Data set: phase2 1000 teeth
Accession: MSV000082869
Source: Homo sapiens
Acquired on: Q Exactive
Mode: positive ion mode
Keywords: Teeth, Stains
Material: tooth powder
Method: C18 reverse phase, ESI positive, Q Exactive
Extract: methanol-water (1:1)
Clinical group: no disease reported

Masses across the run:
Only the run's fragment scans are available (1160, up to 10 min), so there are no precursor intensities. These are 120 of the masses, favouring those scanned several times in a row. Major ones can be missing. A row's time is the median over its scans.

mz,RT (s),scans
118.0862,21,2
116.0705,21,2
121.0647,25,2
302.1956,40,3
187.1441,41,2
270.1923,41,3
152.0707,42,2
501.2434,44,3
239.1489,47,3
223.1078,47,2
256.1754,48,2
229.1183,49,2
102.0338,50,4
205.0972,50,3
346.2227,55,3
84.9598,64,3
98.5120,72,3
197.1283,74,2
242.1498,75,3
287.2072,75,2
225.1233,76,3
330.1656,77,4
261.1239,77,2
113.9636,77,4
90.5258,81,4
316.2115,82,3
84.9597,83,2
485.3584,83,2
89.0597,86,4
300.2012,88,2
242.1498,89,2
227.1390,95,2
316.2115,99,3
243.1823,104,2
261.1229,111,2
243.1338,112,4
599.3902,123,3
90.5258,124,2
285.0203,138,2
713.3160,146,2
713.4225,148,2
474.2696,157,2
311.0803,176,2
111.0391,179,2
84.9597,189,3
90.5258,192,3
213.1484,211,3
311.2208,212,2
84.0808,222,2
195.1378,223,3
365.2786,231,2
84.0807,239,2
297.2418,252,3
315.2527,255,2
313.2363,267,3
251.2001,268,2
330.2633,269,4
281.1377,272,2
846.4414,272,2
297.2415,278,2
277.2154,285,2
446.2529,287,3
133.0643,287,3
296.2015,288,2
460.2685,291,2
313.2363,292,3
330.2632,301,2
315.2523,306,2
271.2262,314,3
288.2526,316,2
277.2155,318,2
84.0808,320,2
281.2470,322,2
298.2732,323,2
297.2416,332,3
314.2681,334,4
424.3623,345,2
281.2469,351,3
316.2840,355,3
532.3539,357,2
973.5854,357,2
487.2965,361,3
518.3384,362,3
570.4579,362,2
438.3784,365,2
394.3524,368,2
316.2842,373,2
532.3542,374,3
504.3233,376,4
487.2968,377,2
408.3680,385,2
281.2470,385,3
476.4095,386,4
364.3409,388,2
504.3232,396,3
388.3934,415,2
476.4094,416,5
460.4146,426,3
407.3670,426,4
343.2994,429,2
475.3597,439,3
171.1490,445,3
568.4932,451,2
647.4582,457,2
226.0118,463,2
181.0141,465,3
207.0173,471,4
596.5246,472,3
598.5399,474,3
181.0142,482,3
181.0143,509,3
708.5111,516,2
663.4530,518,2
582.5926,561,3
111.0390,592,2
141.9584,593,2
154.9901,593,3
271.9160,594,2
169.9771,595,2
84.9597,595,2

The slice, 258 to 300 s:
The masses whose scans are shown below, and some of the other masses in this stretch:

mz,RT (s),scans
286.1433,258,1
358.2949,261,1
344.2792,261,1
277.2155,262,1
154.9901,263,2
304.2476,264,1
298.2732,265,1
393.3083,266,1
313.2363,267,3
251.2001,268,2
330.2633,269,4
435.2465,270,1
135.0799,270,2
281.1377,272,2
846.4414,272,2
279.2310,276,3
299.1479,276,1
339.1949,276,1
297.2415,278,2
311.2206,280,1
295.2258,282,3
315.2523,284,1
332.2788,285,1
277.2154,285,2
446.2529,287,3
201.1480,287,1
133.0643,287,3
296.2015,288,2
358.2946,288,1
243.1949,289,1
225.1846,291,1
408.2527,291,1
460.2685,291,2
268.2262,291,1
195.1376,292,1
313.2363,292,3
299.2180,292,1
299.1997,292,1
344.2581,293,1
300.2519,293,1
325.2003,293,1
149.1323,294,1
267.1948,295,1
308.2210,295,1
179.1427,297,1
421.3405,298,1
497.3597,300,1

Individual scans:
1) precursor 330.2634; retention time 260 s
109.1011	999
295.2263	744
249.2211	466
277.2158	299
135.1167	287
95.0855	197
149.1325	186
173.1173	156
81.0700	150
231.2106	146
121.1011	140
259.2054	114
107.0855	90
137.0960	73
Ion C18H36NO4+, likely [M+NH4]+ of C18H32O4; structure open.
Peak assignments:
  81.0700 = C6H9+
  95.0855 = C7H11+
  107.0855 = C8H11+
  109.1011 = C8H13+
  121.1011 = C9H13+
  135.1167 = C10H15+
  137.0960 = C9H13O+
  149.1325 = C11H17+
  173.1173 = C9H17O3+
  231.2106 = C17H27+
  249.2211 = C17H29O+
  259.2054 = C18H27O+
  277.2158 = C18H29O2+ (2 H2O + NH3 lost)
  295.2263 = C18H31O3+ (H2O + NH3 lost)

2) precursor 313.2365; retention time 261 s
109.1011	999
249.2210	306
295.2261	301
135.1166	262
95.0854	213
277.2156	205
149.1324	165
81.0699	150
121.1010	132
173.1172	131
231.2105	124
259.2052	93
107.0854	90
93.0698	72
Comes out with scan 1, and the two masses fit one molecule, C18H32O4, as [M+NH4]+ there and [M+H]+ here. So this ion is probably C18H33O4+.
Peak assignments:
  81.0699 = C6H9+
  93.0698 = C7H9+
  95.0854 = C7H11+
  107.0854 = C8H11+
  109.1011 = C8H13+
  121.1010 = C9H13+
  135.1166 = C10H15+
  149.1324 = C11H17+
  173.1172 = C9H17O3+
  231.2105 = C17H27+
  249.2210 = C17H29O+ (CH2O2 + H2O lost)
  259.2052 = C18H27O+ (3 H2O lost)
  277.2156 = C18H29O2+ (2 H2O lost)
  295.2261 = C18H31O3+ (H2O lost)

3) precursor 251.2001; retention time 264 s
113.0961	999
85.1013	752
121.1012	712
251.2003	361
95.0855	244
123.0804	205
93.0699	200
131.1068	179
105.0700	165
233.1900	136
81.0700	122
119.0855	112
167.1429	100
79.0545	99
Composition C16H27O2+; not identified further.
Peak assignments:
  79.0545 = C6H7+
  81.0700 = C6H9+
  85.1013 = C6H13+
  93.0699 = C7H9+
  95.0855 = C7H11+
  105.0700 = C8H9+
  113.0961 = C7H13O+
  119.0855 = C9H11+
  121.1012 = C9H13+
  123.0804 = C8H11O+
  131.1068 = C7H15O2+
  167.1429 = C11H19O+ (C5H8O lost)
  233.1900 = C16H25O+ (H2O lost)
  251.2003 = precursor

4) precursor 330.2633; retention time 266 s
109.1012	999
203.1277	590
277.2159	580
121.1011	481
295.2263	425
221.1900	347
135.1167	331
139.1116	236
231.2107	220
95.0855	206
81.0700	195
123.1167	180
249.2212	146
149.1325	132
Composition C18H36NO4+; not identified further.
Peak assignments:
  81.0700 = C6H9+
  95.0855 = C7H11+
  109.1012 = C8H13+
  121.1011 = C9H13+
  123.1167 = C9H15+
  135.1167 = C10H15+
  139.1116 = C9H15O+
  149.1325 = C11H17+
  203.1277 = C10H19O4+
  221.1900 = C15H25O+
  231.2107 = C17H27+
  249.2212 = C17H29O+
  277.2159 = C18H29O2+ (2 H2O + NH3 lost)
  295.2263 = C18H31O3+ (H2O + NH3 lost)

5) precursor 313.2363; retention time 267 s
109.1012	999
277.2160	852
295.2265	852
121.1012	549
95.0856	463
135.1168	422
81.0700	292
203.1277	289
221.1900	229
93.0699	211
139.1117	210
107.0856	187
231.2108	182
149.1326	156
Elutes with scan 1, and together they fit one molecule, C18H32O4, as [M+NH4]+ there and [M+H]+ here. So this ion is probably C18H33O4+.
Peak assignments:
  81.0700 = C6H9+
  93.0699 = C7H9+
  95.0856 = C7H11+
  107.0856 = C8H11+
  109.1012 = C8H13+
  121.1012 = C9H13+
  135.1168 = C10H15+
  139.1117 = C9H15O+
  149.1326 = C11H17+
  231.2108 = C17H27+
  277.2160 = C18H29O2+ (2 H2O lost)
  295.2265 = C18H31O3+ (H2O lost)

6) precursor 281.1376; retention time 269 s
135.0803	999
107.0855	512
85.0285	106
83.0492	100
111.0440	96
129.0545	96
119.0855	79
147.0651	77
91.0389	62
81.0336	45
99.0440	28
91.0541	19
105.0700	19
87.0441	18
Composition C15H21O5+; not identified further.
Structure candidates for C15H22O6 [M+H-H2O]+, most likely first:
  9% Cc1ccc(C2OC(CO)C(O)C(C(O)CO)O2)cc1C
  5% Cc1ccc(C2OCC(O)C(C(O)C(O)CO)O2)c(C)c1
  86% something else
Peak assignments:
  81.0336 = C5H5O+
  83.0492 = C5H7O+
  85.0285 = C4H5O2+
  91.0389 = C3H7O3+
  107.0855 = C8H11+
  111.0440 = C6H7O2+
  119.0855 = C9H11+
  129.0545 = C6H9O3+
  135.0803 = C9H11O+
  147.0651 = C6H11O4+

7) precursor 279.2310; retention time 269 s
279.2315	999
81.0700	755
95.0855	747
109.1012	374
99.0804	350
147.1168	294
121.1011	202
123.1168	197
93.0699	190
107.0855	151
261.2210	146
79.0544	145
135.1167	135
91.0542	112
Composition C18H31O2+; not identified further. Class: Fatty Acyls.
Peak assignments:
  79.0544 = C6H7+
  81.0700 = C6H9+
  91.0542 = C7H7+
  93.0699 = C7H9+
  95.0855 = C7H11+
  99.0804 = C6H11O+
  107.0855 = C8H11+
  109.1012 = C8H13+
  121.1011 = C9H13+
  123.1168 = C9H15+
  135.1167 = C10H15+
  147.1168 = C11H15+
  261.2210 = C18H29O+ (H2O lost)
  279.2315 = precursor

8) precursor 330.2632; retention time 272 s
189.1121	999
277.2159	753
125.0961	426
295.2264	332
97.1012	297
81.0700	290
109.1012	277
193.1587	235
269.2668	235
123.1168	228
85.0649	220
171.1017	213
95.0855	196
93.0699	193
Ion C18H36NO4+, likely [M+NH4]+ of C18H32O4; structure open.
Peak assignments:
  81.0700 = C6H9+
  85.0649 = C5H9O+
  93.0699 = C7H9+
  95.0855 = C7H11+
  97.1012 = C7H13+
  109.1012 = C8H13+
  123.1168 = C9H15+
  125.0961 = C8H13O+
  171.1017 = C9H15O3+
  189.1121 = C9H17O4+
  277.2159 = C18H29O2+ (2 H2O + NH3 lost)
  295.2264 = C18H31O3+ (H2O + NH3 lost)

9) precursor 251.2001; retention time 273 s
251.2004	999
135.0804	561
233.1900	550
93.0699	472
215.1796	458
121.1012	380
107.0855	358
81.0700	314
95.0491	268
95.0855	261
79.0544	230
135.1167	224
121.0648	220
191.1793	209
Composition C16H27O2+; not identified further.
Peak assignments:
  79.0544 = C6H7+
  81.0700 = C6H9+
  93.0699 = C7H9+
  95.0491 = C6H7O+
  95.0855 = C7H11+
  107.0855 = C8H11+
  121.0648 = C8H9O+
  121.1012 = C9H13+
  135.0804 = C9H11O+
  135.1167 = C10H15+
  191.1793 = C14H23+ (C2H4O2 lost)
  215.1796 = C16H23+ (2 H2O lost)
  233.1900 = C16H25O+ (H2O lost)
  251.2004 = precursor

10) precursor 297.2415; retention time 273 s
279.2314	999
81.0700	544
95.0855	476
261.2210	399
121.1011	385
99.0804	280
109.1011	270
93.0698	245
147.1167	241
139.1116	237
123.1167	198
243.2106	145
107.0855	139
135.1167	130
Composition C18H33O3+; not identified further.
Peak assignments:
  81.0700 = C6H9+
  93.0698 = C7H9+
  95.0855 = C7H11+
  99.0804 = C6H11O+
  107.0855 = C8H11+
  109.1011 = C8H13+
  121.1011 = C9H13+
  123.1167 = C9H15+
  135.1167 = C10H15+
  139.1116 = C9H15O+
  147.1167 = C11H15+
  243.2106 = C18H27+ (3 H2O lost)
  261.2210 = C18H29O+ (2 H2O lost)
  279.2314 = C18H31O2+ (H2O lost)

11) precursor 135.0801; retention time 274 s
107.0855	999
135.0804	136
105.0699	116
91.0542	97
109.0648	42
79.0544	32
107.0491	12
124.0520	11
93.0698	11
Composition C9H11O+; not identified further. Class: Benzene and substituted derivatives.
Peak assignments:
  91.0542 = C7H7+ (C2H4O lost)
  105.0699 = C8H9+ (CH2O lost)
  107.0855 = C8H11+ (CO lost)
  109.0648 = C7H9O+ (C2H2 lost)
  135.0804 = precursor

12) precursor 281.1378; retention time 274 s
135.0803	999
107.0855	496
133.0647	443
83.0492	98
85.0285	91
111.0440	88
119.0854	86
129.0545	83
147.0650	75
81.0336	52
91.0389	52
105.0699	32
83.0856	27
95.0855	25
Composition C15H21O5+; not identified further.
Peak assignments:
  81.0336 = C5H5O+
  83.0492 = C5H7O+
  85.0285 = C4H5O2+
  91.0389 = C3H7O3+
  107.0855 = C8H11+
  111.0440 = C6H7O2+
  119.0854 = C9H11+
  129.0545 = C6H9O3+
  133.0647 = C9H9O+
  135.0803 = C9H11O+
  147.0650 = C6H11O4+

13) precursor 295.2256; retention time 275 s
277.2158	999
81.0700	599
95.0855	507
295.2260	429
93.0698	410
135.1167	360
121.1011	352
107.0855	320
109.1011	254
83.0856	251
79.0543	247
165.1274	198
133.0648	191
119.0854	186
Composition C18H31O3+; not identified further.
Peak assignments:
  79.0543 = C6H7+
  81.0700 = C6H9+
  83.0856 = C6H11+
  93.0698 = C7H9+
  95.0855 = C7H11+
  107.0855 = C8H11+
  109.1011 = C8H13+
  119.0854 = C9H11+
  121.1011 = C9H13+
  133.0648 = C9H9O+
  135.1167 = C10H15+
  165.1274 = C11H17O+
  277.2158 = C18H29O2+ (H2O lost)
  295.2260 = precursor

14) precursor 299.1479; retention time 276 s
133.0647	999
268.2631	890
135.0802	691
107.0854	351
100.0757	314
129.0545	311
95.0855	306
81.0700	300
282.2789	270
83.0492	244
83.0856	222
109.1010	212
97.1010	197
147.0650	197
Composition C15H23O6+; not identified further. Another ion of the same compound would help confirm this.
Peak assignments:
  81.0700 = C6H9+
  83.0492 = C5H7O+
  83.0856 = C6H11+
  95.0855 = C7H11+
  97.1010 = C7H13+
  107.0854 = C8H11+
  109.1010 = C8H13+
  129.0545 = C6H9O3+
  133.0647 = C9H9O+
  135.0802 = C9H11O+
  147.0650 = C6H11O4+

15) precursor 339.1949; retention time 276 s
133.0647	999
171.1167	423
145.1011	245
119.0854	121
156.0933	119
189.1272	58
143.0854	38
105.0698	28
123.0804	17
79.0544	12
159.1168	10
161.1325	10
Composition C22H27O3+; not identified further. Class: Benzene and substituted derivatives.
Peak assignments:
  119.0854 = C9H11+
  133.0647 = C9H9O+
  145.1011 = C11H13+
  156.0933 = C12H12+•
  171.1167 = C13H15+
  189.1272 = C13H17O+

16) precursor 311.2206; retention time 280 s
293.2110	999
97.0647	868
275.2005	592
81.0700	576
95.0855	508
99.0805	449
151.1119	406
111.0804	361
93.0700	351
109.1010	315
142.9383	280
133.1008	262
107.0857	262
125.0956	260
Composition C18H31O4+; not identified further.
Peak assignments:
  81.0700 = C6H9+
  93.0700 = C7H9+
  95.0855 = C7H11+
  97.0647 = C6H9O+
  99.0805 = C6H11O+
  107.0857 = C8H11+
  109.1010 = C8H13+
  111.0804 = C7H11O+
  125.0956 = C8H13O+
  133.1008 = C10H13+
  151.1119 = C10H15O+
  275.2005 = C18H27O2+ (2 H2O lost)
  293.2110 = C18H29O3+ (H2O lost)

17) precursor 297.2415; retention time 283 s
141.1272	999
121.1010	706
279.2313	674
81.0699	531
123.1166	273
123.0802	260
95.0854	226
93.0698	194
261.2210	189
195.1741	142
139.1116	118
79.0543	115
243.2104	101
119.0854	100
Composition C18H33O3+; not identified further.
Peak assignments:
  79.0543 = C6H7+
  81.0699 = C6H9+
  93.0698 = C7H9+
  95.0854 = C7H11+
  119.0854 = C9H11+
  121.1010 = C9H13+
  123.0802 = C8H11O+
  123.1166 = C9H15+
  139.1116 = C9H15O+
  141.1272 = C9H17O+
  195.1741 = C13H23O+
  243.2104 = C18H27+ (3 H2O lost)
  261.2210 = C18H29O+ (2 H2O lost)
  279.2313 = C18H31O2+ (H2O lost)

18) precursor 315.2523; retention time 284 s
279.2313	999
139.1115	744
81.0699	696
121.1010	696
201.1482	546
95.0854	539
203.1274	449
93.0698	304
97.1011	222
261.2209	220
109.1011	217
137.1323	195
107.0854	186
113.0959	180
Tentatively the lipid FA 18:1;O2 (C18H34O4, [M+H]+).
Peak assignments:
  81.0699 = C6H9+
  93.0698 = C7H9+
  95.0854 = C7H11+
  97.1011 = C7H13+
  107.0854 = C8H11+
  109.1011 = C8H13+
  113.0959 = C7H13O+
  121.1010 = C9H13+
  137.1323 = C10H17+
  139.1115 = C9H15O+
  201.1482 = C11H21O3+
  203.1274 = C10H19O4+
  261.2209 = C18H29O+ (3 H2O lost)
  279.2313 = C18H31O2+ (2 H2O lost)

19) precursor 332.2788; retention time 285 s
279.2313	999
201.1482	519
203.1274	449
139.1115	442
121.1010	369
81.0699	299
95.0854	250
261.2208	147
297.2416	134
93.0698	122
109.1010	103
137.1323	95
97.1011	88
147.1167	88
Elutes with scan 18, and together they fit one molecule, C18H34O4, as [M+H]+ there and [M+NH4]+ here. That would make the ion C18H38NO4+.
Structure candidates for C18H34O4 [M+NH4]+, most likely first:
  5% CCCCCCC(O)CC(=O)CCCCCCCCC(=O)O (in silico)
  3% 8-hydroxy-8-(3-octyloxiran-2-yl)octanoic acid, CCCCCCCCC1OC1C(O)CCCCCCC(=O)O
  92% something else
Peak assignments:
  81.0699 = C6H9+
  93.0698 = C7H9+
  95.0854 = C7H11+
  97.1011 = C7H13+
  109.1010 = C8H13+
  121.1010 = C9H13+
  137.1323 = C10H17+
  139.1115 = C9H15O+
  147.1167 = C11H15+
  201.1482 = C11H21O3+
  203.1274 = C10H19O4+
  261.2208 = C18H29O+
  279.2313 = C18H31O2+ (2 H2O + NH3 lost)
  297.2416 = C18H33O3+ (H2O + NH3 lost)

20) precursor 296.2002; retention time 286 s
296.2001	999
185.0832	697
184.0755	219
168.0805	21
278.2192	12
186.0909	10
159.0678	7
The ion is best explained as C20H26NO+.
Peak assignments:
  184.0755 = C12H10NO+
  185.0832 = C12H11NO+•
  296.2001 = precursor

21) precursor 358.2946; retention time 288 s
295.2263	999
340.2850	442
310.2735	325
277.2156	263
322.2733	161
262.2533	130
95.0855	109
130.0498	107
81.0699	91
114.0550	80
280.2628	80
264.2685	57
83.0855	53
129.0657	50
Composition C20H40NO4+; not identified further.
Peak assignments:
  81.0699 = C6H9+
  83.0855 = C6H11+
  95.0855 = C7H11+
  114.0550 = C5H8NO2+
  130.0498 = C5H8NO3+
  262.2533 = C18H32N+
  264.2685 = C18H34N+ (C2H6O4 lost)
  277.2156 = C18H29O2+
  280.2628 = C18H34NO+ (C2H6O3 lost)
  295.2263 = C18H31O3+
  310.2735 = C19H36NO2+ (CH4O2 lost)
  322.2733 = C20H36NO2+ (2 H2O lost)
  340.2850 = C20H38NO3+ (H2O lost)

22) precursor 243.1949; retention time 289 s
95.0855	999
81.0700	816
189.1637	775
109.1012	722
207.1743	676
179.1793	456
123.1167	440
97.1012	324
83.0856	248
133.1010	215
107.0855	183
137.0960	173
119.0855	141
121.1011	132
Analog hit: 12-Hydroxy lauric acid | O=C(O)CCCCCCCCCCCO | [M+H]+ | delta +26.0157 | +C2H2. So [M+H]+ of C14H26O3. Probably C2H2 more (two carbons and a double bond); the site is not known. The scaffold is a hypothesis.
Peak assignments:
  81.0700 = C6H9+
  83.0856 = C6H11+
  95.0855 = C7H11+
  97.1012 = C7H13+
  107.0855 = C8H11+
  109.1012 = C8H13+
  119.0855 = C9H11+
  121.1011 = C9H13+
  123.1167 = C9H15+
  133.1010 = C10H13+
  189.1637 = C14H21+ (3 H2O lost)
  207.1743 = C14H23O+ (2 H2O lost)

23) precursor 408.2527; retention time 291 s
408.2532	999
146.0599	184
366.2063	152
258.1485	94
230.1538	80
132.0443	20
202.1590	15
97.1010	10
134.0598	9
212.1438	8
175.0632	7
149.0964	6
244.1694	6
Composition C26H34NO3+; not identified further.
Peak assignments:
  97.1010 = C7H13+
  132.0443 = C8H6NO+
  134.0598 = C8H8NO+
  146.0599 = C9H8NO+
  202.1590 = C14H20N+
  212.1438 = C15H18N+
  230.1538 = C15H20NO+
  258.1485 = C16H20NO2+
  366.2063 = C23H28NO3+ (C3H6 lost)
  408.2532 = precursor

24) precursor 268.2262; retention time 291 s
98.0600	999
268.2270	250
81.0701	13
Composition C16H30NO2+; not identified further.
Peak assignments:
  98.0600 = C5H8NO+
  268.2270 = precursor

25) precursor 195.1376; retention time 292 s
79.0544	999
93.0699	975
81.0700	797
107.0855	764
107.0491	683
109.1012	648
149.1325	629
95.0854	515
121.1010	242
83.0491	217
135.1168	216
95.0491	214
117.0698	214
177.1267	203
Composition C12H19O2+; not identified further.
Peak assignments:
  79.0544 = C6H7+
  81.0700 = C6H9+
  83.0491 = C5H7O+
  93.0699 = C7H9+
  95.0491 = C6H7O+
  95.0854 = C7H11+
  107.0491 = C7H7O+ (C5H12O lost)
  107.0855 = C8H11+ (C4H8O2 lost)
  109.1012 = C8H13+ (C4H6O2 lost)
  117.0698 = C9H9+
  121.1010 = C9H13+ (C3H6O2 lost)
  135.1168 = C10H15+ (C2H4O2 lost)
  149.1325 = C11H17+ (CH2O2 lost)
  177.1267 = C12H17O+ (H2O lost)

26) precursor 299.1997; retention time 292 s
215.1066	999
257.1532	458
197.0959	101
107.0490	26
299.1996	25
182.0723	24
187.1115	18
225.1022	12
Tentative composition C20H27O2+.
Peak assignments:
  197.0959 = C14H13O+
  215.1066 = C14H15O2+ (C6H12 lost)
  257.1532 = C17H21O2+ (C3H6 lost)
  299.1996 = precursor

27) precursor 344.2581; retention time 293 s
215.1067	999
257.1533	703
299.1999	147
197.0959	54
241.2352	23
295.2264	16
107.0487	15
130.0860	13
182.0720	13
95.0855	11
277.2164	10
Tentative composition C22H34NO2+.
Peak assignments:
  215.1067 = C14H15O2+
  257.1533 = C17H21O2+ (C5H13N lost)
  299.1999 = C20H27O2+ (C2H7N lost)

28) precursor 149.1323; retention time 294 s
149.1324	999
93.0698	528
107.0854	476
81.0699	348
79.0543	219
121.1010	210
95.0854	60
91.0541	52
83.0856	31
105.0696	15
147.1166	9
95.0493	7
Composition C11H17+; not identified further.
Peak assignments:
  79.0543 = C6H7+ (C5H10 lost)
  81.0699 = C6H9+ (C5H8 lost)
  83.0856 = C6H11+ (C5H6 lost)
  91.0541 = C7H7+ (C4H10 lost)
  93.0698 = C7H9+ (C4H8 lost)
  95.0854 = C7H11+ (C4H6 lost)
  107.0854 = C8H11+ (C3H6 lost)
  121.1010 = C9H13+ (C2H4 lost)
  149.1324 = precursor

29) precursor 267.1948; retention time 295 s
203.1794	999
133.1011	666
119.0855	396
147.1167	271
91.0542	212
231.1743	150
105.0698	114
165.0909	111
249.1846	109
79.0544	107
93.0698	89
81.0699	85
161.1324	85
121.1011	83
Composition C16H27O3+; not identified further.
Peak assignments:
  79.0544 = C6H7+
  81.0699 = C6H9+
  91.0542 = C7H7+
  93.0698 = C7H9+
  105.0698 = C8H9+
  119.0855 = C9H11+
  121.1011 = C9H13+
  133.1011 = C10H13+
  147.1167 = C11H15+
  161.1324 = C12H17+
  165.0909 = C10H13O2+
  203.1794 = C15H23+ (CH2O2 + H2O lost)
  231.1743 = C16H23O+ (2 H2O lost)
  249.1846 = C16H25O2+ (H2O lost)

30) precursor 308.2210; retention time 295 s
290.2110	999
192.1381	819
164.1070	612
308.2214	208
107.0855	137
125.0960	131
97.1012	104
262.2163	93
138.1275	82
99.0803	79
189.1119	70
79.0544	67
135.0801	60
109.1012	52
Ion C18H30NO3+, likely [M+H]+ of C18H29NO3; structure open.
Structure candidates for C18H29NO3 [M+H]+, most likely first:
  19% CCCCCc1ccc(C(=O)CCCCCCCC(=O)O)[nH]1 (in silico)
  81% something else
Peak assignments:
  79.0544 = C6H7+
  97.1012 = C7H13+
  99.0803 = C6H11O+
  107.0855 = C8H11+
  109.1012 = C8H13+
  125.0960 = C8H13O+
  135.0801 = C9H11O+
  138.1275 = C9H16N+
  164.1070 = C10H14NO+
  192.1381 = C12H18NO+
  262.2163 = C17H28NO+ (CH2O2 lost)
  290.2110 = C18H28NO2+ (H2O lost)
  308.2214 = precursor

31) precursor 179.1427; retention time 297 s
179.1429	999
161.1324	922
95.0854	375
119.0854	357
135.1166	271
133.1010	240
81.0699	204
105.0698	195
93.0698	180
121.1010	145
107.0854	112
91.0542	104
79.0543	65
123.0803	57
Composition C12H19O+; not identified further.
Peak assignments:
  79.0543 = C6H7+
  81.0699 = C6H9+ (C6H10O lost)
  91.0542 = C7H7+ (C5H12O lost)
  93.0698 = C7H9+ (C5H10O lost)
  95.0854 = C7H11+ (C5H8O lost)
  105.0698 = C8H9+ (C4H10O lost)
  107.0854 = C8H11+ (C4H8O lost)
  119.0854 = C9H11+ (C3H8O lost)
  121.1010 = C9H13+ (C3H6O lost)
  123.0803 = C8H11O+ (C4H8 lost)
  133.1010 = C10H13+ (C2H6O lost)
  135.1166 = C10H15+ (C2H4O lost)
  161.1324 = C12H17+ (H2O lost)
  179.1429 = precursor

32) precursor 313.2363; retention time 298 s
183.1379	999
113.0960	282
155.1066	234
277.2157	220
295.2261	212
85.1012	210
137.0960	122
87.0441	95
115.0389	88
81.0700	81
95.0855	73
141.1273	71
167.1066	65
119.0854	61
Ion C18H33O4+, likely [M+H]+ of C18H32O4; structure open. Class: Fatty Acyls.
Structure candidates for C18H32O4 [M+H]+, most likely first:
  41% 10,12-dioxooctadecanoic acid, CCCCCCC(=O)CC(=O)CCCCCCCCC(=O)O
  59% something else
Peak assignments:
  81.0700 = C6H9+
  85.1012 = C6H13+
  87.0441 = C4H7O2+
  95.0855 = C7H11+
  113.0960 = C7H13O+
  115.0389 = C5H7O3+
  119.0854 = C9H11+
  137.0960 = C9H13O+
  141.1273 = C9H17O+
  155.1066 = C9H15O2+
  167.1066 = C10H15O2+
  183.1379 = C11H19O2+
  277.2157 = C18H29O2+ (2 H2O lost)
  295.2261 = C18H31O3+ (H2O lost)

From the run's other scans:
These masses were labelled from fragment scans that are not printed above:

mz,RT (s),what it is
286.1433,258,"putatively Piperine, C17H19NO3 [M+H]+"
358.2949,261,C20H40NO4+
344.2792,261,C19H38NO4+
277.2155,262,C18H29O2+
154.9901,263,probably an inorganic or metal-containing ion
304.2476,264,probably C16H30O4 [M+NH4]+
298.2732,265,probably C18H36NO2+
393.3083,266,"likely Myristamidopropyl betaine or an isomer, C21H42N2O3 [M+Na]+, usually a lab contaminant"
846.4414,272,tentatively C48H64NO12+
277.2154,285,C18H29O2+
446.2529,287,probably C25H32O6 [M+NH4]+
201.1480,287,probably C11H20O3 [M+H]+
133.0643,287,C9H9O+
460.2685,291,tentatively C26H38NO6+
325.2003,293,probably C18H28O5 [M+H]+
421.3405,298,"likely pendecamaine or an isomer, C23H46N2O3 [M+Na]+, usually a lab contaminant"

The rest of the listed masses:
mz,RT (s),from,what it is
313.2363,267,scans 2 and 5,probably C18H32O4 [M+H]+
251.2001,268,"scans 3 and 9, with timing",probably [M+H-2H2O]+ of the molecule that gives 304.2476 (C16H30O4)
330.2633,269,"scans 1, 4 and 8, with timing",probably [M+NH4]+ of the molecule that gives 313.2363 (C18H32O4)
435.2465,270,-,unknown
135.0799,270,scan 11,C9H11O+
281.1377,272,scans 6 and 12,C15H21O5+
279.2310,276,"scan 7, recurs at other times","C18H31O2+ (perhaps background, or a peak's tail)"
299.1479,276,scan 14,probably C15H23O6+
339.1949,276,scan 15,C22H27O3+
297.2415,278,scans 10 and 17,C18H33O3+
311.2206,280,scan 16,C18H31O4+
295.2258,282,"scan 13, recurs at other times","C18H31O3+ (perhaps background, or a peak's tail)"
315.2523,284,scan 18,"tentatively FA 18:1;O2, C18H34O4 [M+H]+"
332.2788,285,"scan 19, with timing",probably [M+NH4]+ of the molecule that gives 315.2523 (tentatively FA 18:1;O2)
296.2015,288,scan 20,C20H26NO+
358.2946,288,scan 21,C20H40NO4+
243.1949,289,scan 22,probably C14H26O3 [M+H]+
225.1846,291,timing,probably [M+H-H2O]+ of the molecule that gives 243.1949 (C14H26O3)
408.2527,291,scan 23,C26H34NO3+
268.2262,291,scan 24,C16H30NO2+
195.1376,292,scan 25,C12H19O2+
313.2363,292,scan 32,probably C18H32O4 [M+H]+
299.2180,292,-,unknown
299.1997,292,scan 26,tentatively C20H27O2+
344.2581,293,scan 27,tentatively C22H34NO2+
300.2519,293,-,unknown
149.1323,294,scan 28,C11H17+
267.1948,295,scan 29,C16H27O3+
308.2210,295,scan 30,probably C18H29NO3 [M+H]+
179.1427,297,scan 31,C12H19O+
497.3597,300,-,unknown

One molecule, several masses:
- At 264 s, 2 masses probably come from one molecule, C16H30O4: 304.2476 [M+NH4]+ and 251.2001 [M+H-2H2O]+.
- At 267 s, 2 masses probably come from one molecule, C18H32O4: 313.2363 [M+H]+ and 330.2633 [M+NH4]+.
- At 284 s, 2 masses probably come from one molecule, tentatively FA 18:1;O2 (C18H34O4): 315.2523 [M+H]+ and 332.2788 [M+NH4]+.
- At 289 s, 2 masses probably come from one molecule, C14H26O3: 243.1949 [M+H]+ and 225.1846 [M+H-H2O]+.